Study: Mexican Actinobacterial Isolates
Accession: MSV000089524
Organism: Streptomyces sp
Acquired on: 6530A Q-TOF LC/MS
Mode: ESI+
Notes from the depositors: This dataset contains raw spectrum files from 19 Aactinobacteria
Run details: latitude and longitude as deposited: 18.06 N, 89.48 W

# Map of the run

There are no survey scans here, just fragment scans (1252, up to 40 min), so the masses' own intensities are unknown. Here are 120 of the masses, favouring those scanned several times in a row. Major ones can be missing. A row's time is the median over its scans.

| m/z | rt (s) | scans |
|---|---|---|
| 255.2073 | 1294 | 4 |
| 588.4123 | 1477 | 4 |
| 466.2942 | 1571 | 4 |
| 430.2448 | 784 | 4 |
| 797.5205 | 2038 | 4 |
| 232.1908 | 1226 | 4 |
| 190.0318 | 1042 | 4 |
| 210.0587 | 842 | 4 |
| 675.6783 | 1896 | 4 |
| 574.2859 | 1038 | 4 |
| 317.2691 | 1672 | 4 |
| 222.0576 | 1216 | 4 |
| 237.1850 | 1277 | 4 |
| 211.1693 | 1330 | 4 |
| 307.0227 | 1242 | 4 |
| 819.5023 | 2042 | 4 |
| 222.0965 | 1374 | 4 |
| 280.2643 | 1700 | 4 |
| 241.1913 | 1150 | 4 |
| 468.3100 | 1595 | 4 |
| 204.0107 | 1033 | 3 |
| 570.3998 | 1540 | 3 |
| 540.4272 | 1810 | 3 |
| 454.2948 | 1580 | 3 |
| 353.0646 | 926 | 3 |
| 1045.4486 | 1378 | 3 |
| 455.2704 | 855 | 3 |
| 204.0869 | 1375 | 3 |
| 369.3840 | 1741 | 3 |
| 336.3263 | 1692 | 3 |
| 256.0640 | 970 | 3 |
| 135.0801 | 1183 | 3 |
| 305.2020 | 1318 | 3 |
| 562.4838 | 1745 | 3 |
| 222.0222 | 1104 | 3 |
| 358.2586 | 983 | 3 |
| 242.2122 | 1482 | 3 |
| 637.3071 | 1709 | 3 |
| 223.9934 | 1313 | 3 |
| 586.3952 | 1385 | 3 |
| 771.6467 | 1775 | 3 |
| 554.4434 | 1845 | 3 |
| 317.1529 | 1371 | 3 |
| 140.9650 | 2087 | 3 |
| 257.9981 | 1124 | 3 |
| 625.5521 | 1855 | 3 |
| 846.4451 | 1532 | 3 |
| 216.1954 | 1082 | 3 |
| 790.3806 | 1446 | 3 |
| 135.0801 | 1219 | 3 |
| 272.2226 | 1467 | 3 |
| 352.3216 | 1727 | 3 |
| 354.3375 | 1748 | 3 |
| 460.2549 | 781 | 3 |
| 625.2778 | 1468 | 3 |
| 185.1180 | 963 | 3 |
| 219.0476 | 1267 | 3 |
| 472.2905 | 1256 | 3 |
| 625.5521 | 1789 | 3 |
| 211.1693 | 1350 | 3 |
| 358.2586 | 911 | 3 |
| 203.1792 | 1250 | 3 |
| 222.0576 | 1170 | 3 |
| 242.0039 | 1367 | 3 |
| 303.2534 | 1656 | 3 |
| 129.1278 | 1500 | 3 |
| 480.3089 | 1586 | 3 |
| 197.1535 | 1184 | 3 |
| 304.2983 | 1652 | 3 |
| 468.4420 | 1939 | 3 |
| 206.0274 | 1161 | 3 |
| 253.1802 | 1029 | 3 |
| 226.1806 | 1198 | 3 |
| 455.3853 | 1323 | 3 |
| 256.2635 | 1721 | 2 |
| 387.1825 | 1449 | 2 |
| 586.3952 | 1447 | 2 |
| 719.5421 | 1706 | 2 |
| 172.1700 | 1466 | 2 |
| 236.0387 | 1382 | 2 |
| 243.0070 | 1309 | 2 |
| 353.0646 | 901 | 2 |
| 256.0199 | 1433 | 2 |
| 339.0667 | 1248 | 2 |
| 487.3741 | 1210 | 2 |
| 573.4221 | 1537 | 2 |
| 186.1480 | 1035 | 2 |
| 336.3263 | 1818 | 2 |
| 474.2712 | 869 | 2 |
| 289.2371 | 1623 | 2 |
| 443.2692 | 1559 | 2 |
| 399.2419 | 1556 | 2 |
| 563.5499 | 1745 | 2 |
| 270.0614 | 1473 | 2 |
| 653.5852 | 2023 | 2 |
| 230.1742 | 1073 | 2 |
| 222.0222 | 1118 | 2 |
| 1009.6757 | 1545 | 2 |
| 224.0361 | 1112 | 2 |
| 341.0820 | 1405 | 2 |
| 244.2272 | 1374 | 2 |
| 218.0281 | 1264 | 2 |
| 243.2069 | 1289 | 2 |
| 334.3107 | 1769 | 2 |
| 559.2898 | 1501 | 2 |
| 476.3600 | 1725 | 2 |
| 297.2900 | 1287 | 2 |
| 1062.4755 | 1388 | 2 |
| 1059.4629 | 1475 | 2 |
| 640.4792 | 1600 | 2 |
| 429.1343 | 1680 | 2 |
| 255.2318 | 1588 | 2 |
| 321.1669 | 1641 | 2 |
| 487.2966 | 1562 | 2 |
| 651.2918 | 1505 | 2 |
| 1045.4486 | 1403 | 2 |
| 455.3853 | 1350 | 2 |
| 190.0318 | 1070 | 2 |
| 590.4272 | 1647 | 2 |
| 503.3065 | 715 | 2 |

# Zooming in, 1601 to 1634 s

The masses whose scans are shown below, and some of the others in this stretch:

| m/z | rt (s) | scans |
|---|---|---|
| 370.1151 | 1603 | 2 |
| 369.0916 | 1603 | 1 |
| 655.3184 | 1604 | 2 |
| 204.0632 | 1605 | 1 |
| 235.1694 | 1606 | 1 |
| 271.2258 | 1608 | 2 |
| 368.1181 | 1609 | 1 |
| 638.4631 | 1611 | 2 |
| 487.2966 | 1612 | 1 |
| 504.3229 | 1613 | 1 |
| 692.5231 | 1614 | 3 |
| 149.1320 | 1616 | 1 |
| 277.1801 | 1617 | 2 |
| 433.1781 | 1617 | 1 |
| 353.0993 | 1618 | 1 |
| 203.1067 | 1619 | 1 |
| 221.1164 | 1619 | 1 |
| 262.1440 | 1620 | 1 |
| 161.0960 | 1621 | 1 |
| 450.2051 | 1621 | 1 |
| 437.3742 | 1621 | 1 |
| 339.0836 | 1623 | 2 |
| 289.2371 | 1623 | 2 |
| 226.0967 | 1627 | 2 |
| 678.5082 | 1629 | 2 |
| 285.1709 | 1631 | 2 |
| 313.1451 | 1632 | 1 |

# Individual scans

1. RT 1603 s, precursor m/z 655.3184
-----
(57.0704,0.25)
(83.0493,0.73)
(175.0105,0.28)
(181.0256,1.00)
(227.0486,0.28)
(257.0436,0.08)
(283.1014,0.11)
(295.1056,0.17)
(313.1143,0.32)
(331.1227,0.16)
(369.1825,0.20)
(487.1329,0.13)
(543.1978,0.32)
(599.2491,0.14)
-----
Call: Best ion formula, uncertain: C33H53O9P2+.
Annotated peaks:
  57.0704 C4H9+
  83.0493 C5H7O+
  181.0256 C5H10O5P+
  369.1825 C19H30O5P+
  487.1329 C21H29O9P2+
  599.2491 C29H45O9P2+ loss of C4H8
Candidates for C33H52O9P2 [M+H]+, with the chance of each:
  CC(C)(C)c1ccc(OP(=O)(O)OCC2(CO)COP(=O)(Oc3ccc(C(C)(C)C)cc3C(C)(C)C)OC2)c(C(C)(C)C)c1 (in silico), p=0.13
  not listed, p=0.87

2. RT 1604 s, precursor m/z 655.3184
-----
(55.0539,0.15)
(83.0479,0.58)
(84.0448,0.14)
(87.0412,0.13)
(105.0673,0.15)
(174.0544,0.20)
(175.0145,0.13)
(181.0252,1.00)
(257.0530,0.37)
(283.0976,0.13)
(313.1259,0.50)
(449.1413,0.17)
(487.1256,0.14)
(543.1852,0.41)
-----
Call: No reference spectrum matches. No formula scored well. Fragments with one fitting formula: 84.0448 C4H6NO+, 55.0539 C4H7+.

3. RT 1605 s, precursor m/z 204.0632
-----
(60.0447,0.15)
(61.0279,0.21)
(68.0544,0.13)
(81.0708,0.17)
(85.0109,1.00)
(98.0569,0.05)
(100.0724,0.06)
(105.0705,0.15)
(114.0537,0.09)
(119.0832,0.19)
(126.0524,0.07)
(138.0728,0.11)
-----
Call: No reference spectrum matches. No formula scored well. Fragments with one fitting formula: 81.0708 C6H9+, 61.0279 C2H5O2+, 60.0447 C2H6NO+.

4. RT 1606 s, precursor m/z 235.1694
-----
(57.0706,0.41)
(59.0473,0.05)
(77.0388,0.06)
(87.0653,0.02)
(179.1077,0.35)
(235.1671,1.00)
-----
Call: Likely 3,5-Ditert-butyl-4-hydroxybenzaldehyde, CC(C)(C)c1cc(C=O)cc(C(C)(C)C)c1O (C15H22O2, [M+H]+).
Annotated peaks:
  57.0706 C4H9+ from *C(C)(C)C
  59.0473 C3H7O+
  77.0388 C6H5+ phenyl
  179.1077 C11H15O2+ from *c1cc(C=O)cc(C(C)(C)C)c1O
  235.1671 C15H23O2+ (precursor)
Candidates for C15H22O2 [M+H]+, with the chance of each:
  3,5-Ditert-butyl-4-hydroxybenzaldehyde, CC(C)(C)c1cc(C=O)cc(C(C)(C)C)c1O, p=0.76
  3,5-Di-tert-butylsalicylaldehyde, CC(C)(C)c1cc(C=O)c(O)c(C(C)(C)C)c1, p=0.12
  not listed, p=0.12

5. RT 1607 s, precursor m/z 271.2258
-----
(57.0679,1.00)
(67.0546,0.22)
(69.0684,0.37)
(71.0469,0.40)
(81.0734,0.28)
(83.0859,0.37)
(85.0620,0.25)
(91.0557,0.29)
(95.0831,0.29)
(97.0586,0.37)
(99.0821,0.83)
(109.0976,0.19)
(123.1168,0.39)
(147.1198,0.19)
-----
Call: Ion formula C16H31O3+; adduct and structure open. This scan alone may not settle the call. Some main peaks are unassigned, so the spectrum may be mixed.

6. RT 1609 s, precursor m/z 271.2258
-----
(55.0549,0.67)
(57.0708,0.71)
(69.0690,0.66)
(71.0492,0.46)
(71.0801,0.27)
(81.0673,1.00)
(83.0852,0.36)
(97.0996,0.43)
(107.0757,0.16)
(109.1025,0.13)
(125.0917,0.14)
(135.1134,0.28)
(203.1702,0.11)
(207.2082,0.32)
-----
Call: Best ion formula, uncertain: C16H31O3+. This scan alone may not settle the call.
Annotated peaks:
  55.0549 C4H7+
  57.0708 C4H9+
  69.0690 C5H9+
  71.0492 C4H7O+
  83.0852 C6H11+
  97.0996 C7H13+
  109.1025 C8H13+
  207.2082 C15H27+ loss of CH2O2 + H2O
Candidates for C16H30O3 [M+H]+, with the chance of each:
  9-Oxohexadecanoic acid, CCCCCCCC(=O)CCCCCCCC(=O)O, p=0.17
  10-keto palmitic acid, CCCCCCC(=O)CCCCCCCCC(=O)O, p=0.04
  not listed, p=0.79

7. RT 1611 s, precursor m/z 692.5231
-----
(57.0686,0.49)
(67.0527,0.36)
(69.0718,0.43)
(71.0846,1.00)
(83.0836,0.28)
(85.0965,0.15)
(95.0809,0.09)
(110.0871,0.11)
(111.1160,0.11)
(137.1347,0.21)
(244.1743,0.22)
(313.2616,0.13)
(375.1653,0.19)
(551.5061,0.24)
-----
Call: Ion C37H75NO8P+, likely [M+H]+ of C37H74NO8P; structure open.
Annotated peaks:
  57.0686 C4H9+
  67.0527 C5H7+
  71.0846 C5H11+
  83.0836 C6H11+
  111.1160 C8H15+
  551.5061 C35H67O4+

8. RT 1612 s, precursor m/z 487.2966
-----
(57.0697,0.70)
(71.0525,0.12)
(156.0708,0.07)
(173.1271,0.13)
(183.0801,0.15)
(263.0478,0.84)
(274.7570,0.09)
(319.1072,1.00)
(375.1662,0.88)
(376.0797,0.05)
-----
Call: Tentatively CC(C)(C)c1cc2c(c(C(C)(C)C)c1)OP(=O)(O)Oc1c(cc(C(C)(C)C)cc1C(C)(C)C)C2 (C29H43O4P, [M+H]+).

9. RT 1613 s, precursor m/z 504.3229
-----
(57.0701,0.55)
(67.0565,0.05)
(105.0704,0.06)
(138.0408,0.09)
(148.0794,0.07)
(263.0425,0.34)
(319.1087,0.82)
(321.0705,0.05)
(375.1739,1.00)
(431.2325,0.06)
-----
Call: Comes out with scan 8, and together they fit one molecule, C29H43O4P, as [M+H]+ there and [M+NH4]+ here. Tentatively CC(C)(C)c1cc2c(c(C(C)(C)C)c1)OP(=O)(O)Oc1c(cc(C(C)(C)C)cc1C(C)(C)C)C2 (C29H43O4P, [M+NH4]+).
Annotated peaks:
  57.0701 C4H9+
  105.0704 C8H9+
  319.1087 C17H20O4P+
  375.1739 C21H28O4P+
  431.2325 C25H36O4P+ loss of C4H11N
Candidates for C29H43O4P [M+NH4]+, with the chance of each:
  CC(C)(C)c1cc2c(c(C(C)(C)C)c1)OP(=O)(O)Oc1c(cc(C(C)(C)C)cc1C(C)(C)C)C2, p=0.56
  not listed, p=0.44

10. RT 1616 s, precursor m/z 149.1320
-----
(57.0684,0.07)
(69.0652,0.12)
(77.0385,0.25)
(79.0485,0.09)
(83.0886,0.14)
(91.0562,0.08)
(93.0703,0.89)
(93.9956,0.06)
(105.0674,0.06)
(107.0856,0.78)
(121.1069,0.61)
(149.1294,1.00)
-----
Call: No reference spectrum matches. No formula scored well. Losses from the precursor: C3H6 to 107.0856, C4H8 to 93.0703. Fragments with one fitting formula: 93.0703 C7H9+, 57.0684 C4H9+.

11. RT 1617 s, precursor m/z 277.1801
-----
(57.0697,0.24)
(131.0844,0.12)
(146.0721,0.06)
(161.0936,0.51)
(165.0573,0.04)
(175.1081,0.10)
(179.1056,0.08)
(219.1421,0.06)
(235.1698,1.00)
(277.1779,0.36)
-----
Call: Best ion formula, uncertain: C17H25O3+. This scan alone may not settle the call.
Annotated peaks:
  57.0697 C4H9+
  131.0844 C10H11+
  179.1056 C11H15O2+ loss of C6H10O
  235.1698 C15H23O2+ loss of C2H2O
  277.1779 C17H25O3+ (precursor)

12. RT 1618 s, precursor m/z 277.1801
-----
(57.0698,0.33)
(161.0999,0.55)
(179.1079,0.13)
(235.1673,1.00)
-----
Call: Ion C17H25O3+, likely [M+H]+ of C17H24O3; structure open.
Annotated peaks:
  57.0698 C4H9+
  179.1079 C11H15O2+ loss of C6H10O
  235.1673 C15H23O2+ loss of C2H2O
Candidates for C17H24O3 [M+H]+, with the chance of each:
  (2,6-ditert-butyl-4-formylphenyl) acetate, CC(=O)Oc1c(C(C)(C)C)cc(C=O)cc1C(C)(C)C, p=0.06
  (2,4-ditert-butyl-6-formylphenyl) acetate, CC(=O)Oc1c(C=O)cc(C(C)(C)C)cc1C(C)(C)C, p=0.04
  (3,6-ditert-butyl-2-formylphenyl) acetate, CC(=O)Oc1c(C(C)(C)C)ccc(C(C)(C)C)c1C=O, p=0.04
  not listed, p=0.86

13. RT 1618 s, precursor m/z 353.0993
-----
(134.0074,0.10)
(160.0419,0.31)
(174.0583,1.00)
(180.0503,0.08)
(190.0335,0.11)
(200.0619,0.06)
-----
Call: Ion C16H21N2O3S2+, likely [M+H]+ of C16H20N2O3S2; structure open.
Annotated peaks:
  160.0419 C6H10NO2S+
  174.0583 C7H12NO2S+
  180.0503 C6H14NOS2+
Candidates for C16H20N2O3S2 [M+H]+, with the chance of each:
  CCOC(=O)C1CSC(C2CSC(c3ccccc3O)=N2)N1C, p=0.27
  Watasemycin B, CC1SC(c2ccccc2O)=NC1C1SCC(C)(C(=O)O)N1C, p=0.09
  COC(=O)C1(C)CSC(C2CSC(c3ccccc3O)=N2)N1C (in silico), p=0.07
  not listed, p=0.57

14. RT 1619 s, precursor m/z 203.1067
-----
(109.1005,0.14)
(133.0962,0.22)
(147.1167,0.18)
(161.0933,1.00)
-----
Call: Ion formula C13H15O2+; adduct and structure open. This scan alone may not settle the call. Some main peaks are unassigned, so the spectrum may be mixed.

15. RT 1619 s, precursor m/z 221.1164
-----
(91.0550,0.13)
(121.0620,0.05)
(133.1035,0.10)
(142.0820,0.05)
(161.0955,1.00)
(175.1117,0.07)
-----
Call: Ion formula C13H17O3+; adduct and structure open.
Annotated peaks:
  91.0550 C7H7+
  161.0955 C11H13O+ loss of C2H4O2
  175.1117 C12H15O+ loss of CH2O2

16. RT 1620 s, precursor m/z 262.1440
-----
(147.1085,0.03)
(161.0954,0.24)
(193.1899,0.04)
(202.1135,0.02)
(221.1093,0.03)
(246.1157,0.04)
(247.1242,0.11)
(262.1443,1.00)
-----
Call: Ion formula C15H20NO3+; adduct and structure open. This ion alone may not settle the call.

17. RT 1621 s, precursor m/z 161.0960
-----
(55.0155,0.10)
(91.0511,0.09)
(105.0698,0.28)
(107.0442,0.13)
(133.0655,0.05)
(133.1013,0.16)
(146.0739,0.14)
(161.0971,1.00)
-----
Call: Ion formula C11H13O+; adduct and structure open.
Annotated peaks:
  105.0698 C8H9+ loss of C3H4O
  133.0655 C9H9O+ loss of C2H4
  133.1013 C10H13+ loss of CO
  161.0971 C11H13O+ (precursor)
Candidates, with the chance of each:
  2,8-dimethyl-3,4-dihydro-2H-chromen-4-ol, Cc1cccc2c1OC(C)CC2O as [M+H-H2O]+, p=0.04
  2,6-dimethyl-2H-chromene, Cc1ccc2c(c1)C=CC(C)O2 as [M+H]+, p=0.03
  2,7-dimethyl-2H-chromene, Cc1ccc2c(c1)OC(C)C=C2 as [M+H]+, p=0.03
  Cc1ccc2c(c1)C(O)C(C)CO2 as [M+H-H2O]+ (in silico), p=0.03
  not listed, p=0.87

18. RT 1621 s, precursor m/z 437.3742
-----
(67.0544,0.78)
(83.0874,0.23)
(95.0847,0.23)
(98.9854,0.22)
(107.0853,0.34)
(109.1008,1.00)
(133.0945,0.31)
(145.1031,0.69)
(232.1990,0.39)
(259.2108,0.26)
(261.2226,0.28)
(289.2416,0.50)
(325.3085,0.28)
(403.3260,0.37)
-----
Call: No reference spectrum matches. No formula scored well.

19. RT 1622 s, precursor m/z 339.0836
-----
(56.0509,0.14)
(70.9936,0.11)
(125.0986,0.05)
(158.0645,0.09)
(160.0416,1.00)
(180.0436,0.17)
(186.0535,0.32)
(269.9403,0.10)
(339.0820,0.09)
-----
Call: Tentatively Pyochelin Methyl Ester, COC(=O)C1CSC(C2CSC(c3ccccc3O)=N2)N1C or a related isomer (C15H18N2O3S2, [M+H]+).
Annotated peaks:
  56.0509 C3H6N+
  70.9936 C3H3S+
  158.0645 C7H12NOS+
  160.0416 C6H10NO2S+
  186.0535 C11H8NO2+
  339.0820 C15H19N2O3S2+ (precursor)
Candidates for C15H18N2O3S2 [M+H]+, with the chance of each:
  Thiazostatin B, CN1C(C2CSC(c3ccccc3O)=N2)SCC1(C)C(=O)O, p=0.21
  Pyochelin Methyl Ester, COC(=O)C1CSC(C2CSC(c3ccccc3O)=N2)N1C, p=0.21
  not listed, p=0.58

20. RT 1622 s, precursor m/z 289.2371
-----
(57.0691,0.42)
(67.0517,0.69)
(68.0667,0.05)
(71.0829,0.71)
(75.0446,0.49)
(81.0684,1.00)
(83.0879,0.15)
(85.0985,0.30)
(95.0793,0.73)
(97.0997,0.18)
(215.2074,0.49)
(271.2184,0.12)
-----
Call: Tentatively the lipid MG 13:0 (C16H32O4, [M+H]+). Some main peaks are unassigned, so the spectrum may be mixed.

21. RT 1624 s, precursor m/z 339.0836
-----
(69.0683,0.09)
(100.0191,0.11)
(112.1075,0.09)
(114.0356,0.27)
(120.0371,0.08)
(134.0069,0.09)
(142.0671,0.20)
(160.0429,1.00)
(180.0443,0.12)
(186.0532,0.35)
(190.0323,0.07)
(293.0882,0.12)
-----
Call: Tentatively Pyochelin Methyl Ester, COC(=O)C1CSC(C2CSC(c3ccccc3O)=N2)N1C (C15H18N2O3S2, [M+H]+). This scan alone may not settle the call.
Annotated peaks:
  69.0683 C5H9+
  134.0069 C7H4NS+
  142.0671 C7H12NS+
  160.0429 C6H10NO2S+
  190.0323 C10H8NOS+
Candidates for C15H18N2O3S2 [M+H]+, with the chance of each:
  Pyochelin Methyl Ester, COC(=O)C1CSC(C2CSC(c3ccccc3O)=N2)N1C, p=0.51
  Thiazostatin B, CN1C(C2CSC(c3ccccc3O)=N2)SCC1(C)C(=O)O, p=0.22
  CCN1C(C(=O)O)CSC1C1CSC(c2ccccc2O)=N1, p=0.04
  not listed, p=0.23

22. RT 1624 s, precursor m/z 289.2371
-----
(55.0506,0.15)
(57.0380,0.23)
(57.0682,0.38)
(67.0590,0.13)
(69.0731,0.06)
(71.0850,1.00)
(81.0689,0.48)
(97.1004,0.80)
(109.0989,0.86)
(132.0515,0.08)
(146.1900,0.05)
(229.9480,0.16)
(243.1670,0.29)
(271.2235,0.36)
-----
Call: Probably MG 13:0, C16H32O4, as [M+H]+.
Annotated peaks:
  57.0682 C4H9+
  71.0850 C5H11+
  81.0689 C6H9+
  97.1004 C7H13+
  271.2235 C16H31O3+ loss of H2O

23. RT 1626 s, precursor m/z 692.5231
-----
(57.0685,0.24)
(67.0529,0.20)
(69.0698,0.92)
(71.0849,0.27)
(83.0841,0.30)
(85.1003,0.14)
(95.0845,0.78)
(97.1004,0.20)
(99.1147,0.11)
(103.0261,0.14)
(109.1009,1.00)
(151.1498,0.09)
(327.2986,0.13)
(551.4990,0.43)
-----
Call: PE 32:0, C37H74NO8P, [M+H]+; phosphatidylethanolamine by its class-specific fragments. Only the total of carbons and double bonds is known.
Annotated peaks:
  57.0685 C4H9+
  67.0529 C5H7+
  69.0698 C5H9+
  71.0849 C5H11+
  83.0841 C6H11+
  85.1003 C6H13+
  95.0845 C7H11+
  97.1004 C7H13+
  109.1009 C8H13+
  151.1498 C11H19+
  551.4990 C35H67O4+

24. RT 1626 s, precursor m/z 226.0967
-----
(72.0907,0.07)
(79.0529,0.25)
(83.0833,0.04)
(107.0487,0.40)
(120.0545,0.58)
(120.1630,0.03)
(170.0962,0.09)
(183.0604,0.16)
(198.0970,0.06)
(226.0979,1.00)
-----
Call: Drometrizole, Cc1ccc(O)c(-n2nc3ccccc3n2)c1; C13H11N3O, [M+H]+. No standard was run. Class: Azoles.
Annotated peaks:
  79.0529 C6H7+
  107.0487 C7H7O+ from *c1cc(C)ccc1O
  120.0545 C6H6N3+ from *n1nc2ccccc2n1
  170.0962 C12H12N+ loss of CN2O
  226.0979 C13H12N3O+ (precursor)
Candidates for C13H11N3O [M+H]+, with the chance of each:
  Drometrizole, Cc1ccc(O)c(-n2nc3ccccc3n2)c1, p=0.91
  not listed, p=0.09

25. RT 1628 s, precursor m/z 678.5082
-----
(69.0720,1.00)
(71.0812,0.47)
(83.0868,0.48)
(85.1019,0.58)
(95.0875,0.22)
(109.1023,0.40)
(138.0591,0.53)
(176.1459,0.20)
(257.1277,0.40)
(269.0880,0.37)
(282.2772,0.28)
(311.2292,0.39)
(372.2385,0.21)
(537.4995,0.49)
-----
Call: Ion formula C36H73NO8P+; adduct and structure open.
Annotated peaks:
  83.0868 C6H11+
  85.1019 C6H13+
  109.1023 C8H13+
  257.1277 C13H22O3P+
  282.2772 C18H36NO+

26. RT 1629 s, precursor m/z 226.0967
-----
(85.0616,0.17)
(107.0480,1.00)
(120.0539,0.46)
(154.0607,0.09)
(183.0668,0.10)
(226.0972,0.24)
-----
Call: Drometrizole, Cc1ccc(O)c(-n2nc3ccccc3n2)c1; C13H11N3O, [M+H]+. No standard was run. Class: Azoles.
Annotated peaks:
  107.0480 C7H7O+ from *c1cc(C)ccc1O
  120.0539 C6H6N3+ from *n1nc2ccccc2n1
  226.0972 C13H12N3O+ (precursor)
Candidates for C13H11N3O [M+H]+, with the chance of each:
  Drometrizole, Cc1ccc(O)c(-n2nc3ccccc3n2)c1, p=0.92
  not listed, p=0.08

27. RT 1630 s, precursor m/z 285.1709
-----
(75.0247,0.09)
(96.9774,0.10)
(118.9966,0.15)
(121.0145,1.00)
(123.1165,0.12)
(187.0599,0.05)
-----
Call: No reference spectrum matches. Tentative formulas, best first: C15H25O5+ 0.60; C16H29S2+ 0.16. The first would be C15H24O5 as [M+H]+. If C15H25O5+: peaks explained: 187.0599 C8H11O5+, 123.1165 C9H15+, 121.0145 C3H5O5+, 118.9966 C3H3O5+. Losses from the precursor: C6H10O5 to 123.1165.

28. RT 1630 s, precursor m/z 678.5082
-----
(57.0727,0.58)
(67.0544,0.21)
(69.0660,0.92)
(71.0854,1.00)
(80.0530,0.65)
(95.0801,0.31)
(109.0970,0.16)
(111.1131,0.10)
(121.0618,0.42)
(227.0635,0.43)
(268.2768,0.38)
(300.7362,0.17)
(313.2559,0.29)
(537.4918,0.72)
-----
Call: [M+H]+ of PE 31:0, C36H72NO8P (rule-based lipid annotation).
Annotated peaks:
  67.0544 C5H7+
  71.0854 C5H11+
  537.4918 C34H65O4+

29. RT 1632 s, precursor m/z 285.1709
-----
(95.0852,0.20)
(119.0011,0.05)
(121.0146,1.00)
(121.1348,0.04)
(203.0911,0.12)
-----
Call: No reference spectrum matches. Tentative formulas, best first: C15H25O5+ 0.42; C16H21N4O+ 0.35.

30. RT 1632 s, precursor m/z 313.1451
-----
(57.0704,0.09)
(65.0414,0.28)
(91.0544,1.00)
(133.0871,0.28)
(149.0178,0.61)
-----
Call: [M+H]+ of C19H20O4; probably Benzyl butyl phthalate, CCCCOC(=O)c1ccccc1C(=O)OCc1ccccc1 or a near isomer.
Annotated peaks:
  57.0704 C4H9+
  91.0544 C7H7+

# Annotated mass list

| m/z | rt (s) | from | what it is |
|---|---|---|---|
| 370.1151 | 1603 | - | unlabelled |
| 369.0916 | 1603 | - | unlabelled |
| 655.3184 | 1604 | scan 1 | tentatively C33H53O9P2+ |
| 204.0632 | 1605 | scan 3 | unlabelled |
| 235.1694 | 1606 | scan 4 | likely 3,5-Ditert-butyl-4-hydroxybenzaldehyde, C15H22O2 [M+H]+, usually a lab contaminant |
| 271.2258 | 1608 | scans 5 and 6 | probably C16H31O3+ (the spectrum may be mixed) |
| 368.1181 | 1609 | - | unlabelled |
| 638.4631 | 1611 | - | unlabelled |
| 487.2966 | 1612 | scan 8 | tentatively CC(C)(C)c1cc2c(c(C(C)(C)C)c1)OP(=O)(O)Oc1c(cc(C(C)(C)C)cc1C(C)(C)C)C2, C29H43O4P [M+H]+, usually a lab contaminant |
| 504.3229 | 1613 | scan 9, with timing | probably [M+NH4]+ of the molecule that gives 487.2966 (C29H43O4P), usually a lab contaminant |
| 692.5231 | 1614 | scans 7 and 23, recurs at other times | PE 32:0, C37H74NO8P [M+H]+ (perhaps background, or a peak's tail) |
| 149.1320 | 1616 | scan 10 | unlabelled |
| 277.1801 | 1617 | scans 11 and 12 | probably C17H24O3 [M+H]+ |
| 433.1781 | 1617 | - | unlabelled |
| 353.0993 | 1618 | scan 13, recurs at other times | probably C16H20N2O3S2 [M+H]+ (perhaps background, or a peak's tail) |
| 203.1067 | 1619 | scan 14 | probably C13H15O2+ (the spectrum may be mixed) |
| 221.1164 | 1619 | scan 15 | C13H17O3+ |
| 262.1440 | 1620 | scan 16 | probably C15H20NO3+ |
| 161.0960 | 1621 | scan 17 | C11H13O+ |
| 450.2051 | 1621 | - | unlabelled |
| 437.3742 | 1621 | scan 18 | unlabelled |
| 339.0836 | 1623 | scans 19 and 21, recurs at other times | tentatively Pyochelin Methyl Ester or an isomer, C15H18N2O3S2 [M+H]+ (perhaps background, or a peak's tail) |
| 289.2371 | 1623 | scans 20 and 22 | likely MG 13:0, C16H32O4 [M+H]+, often an added standard |
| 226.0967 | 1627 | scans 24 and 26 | Drometrizole, C13H11N3O [M+H]+, usually a lab contaminant |
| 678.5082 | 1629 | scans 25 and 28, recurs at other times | PE 31:0, C36H72NO8P [M+H]+ (perhaps background, or a peak's tail) |
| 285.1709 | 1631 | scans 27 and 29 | unlabelled |
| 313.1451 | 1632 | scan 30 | likely Benzyl butyl phthalate or an isomer, C19H20O4 [M+H]+, usually a lab contaminant |

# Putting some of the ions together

- At 1612 s, 2 masses probably come from one molecule, tentatively CC(C)(C)c1cc2c(c(C(C)(C)C)c1)OP(=O)(O)Oc1c(cc(C(C)(C)C)cc1C(C)(C)C)C2 (C29H43O4P), usually a lab contaminant: 487.2966 [M+H]+ and 504.3229 [M+NH4]+.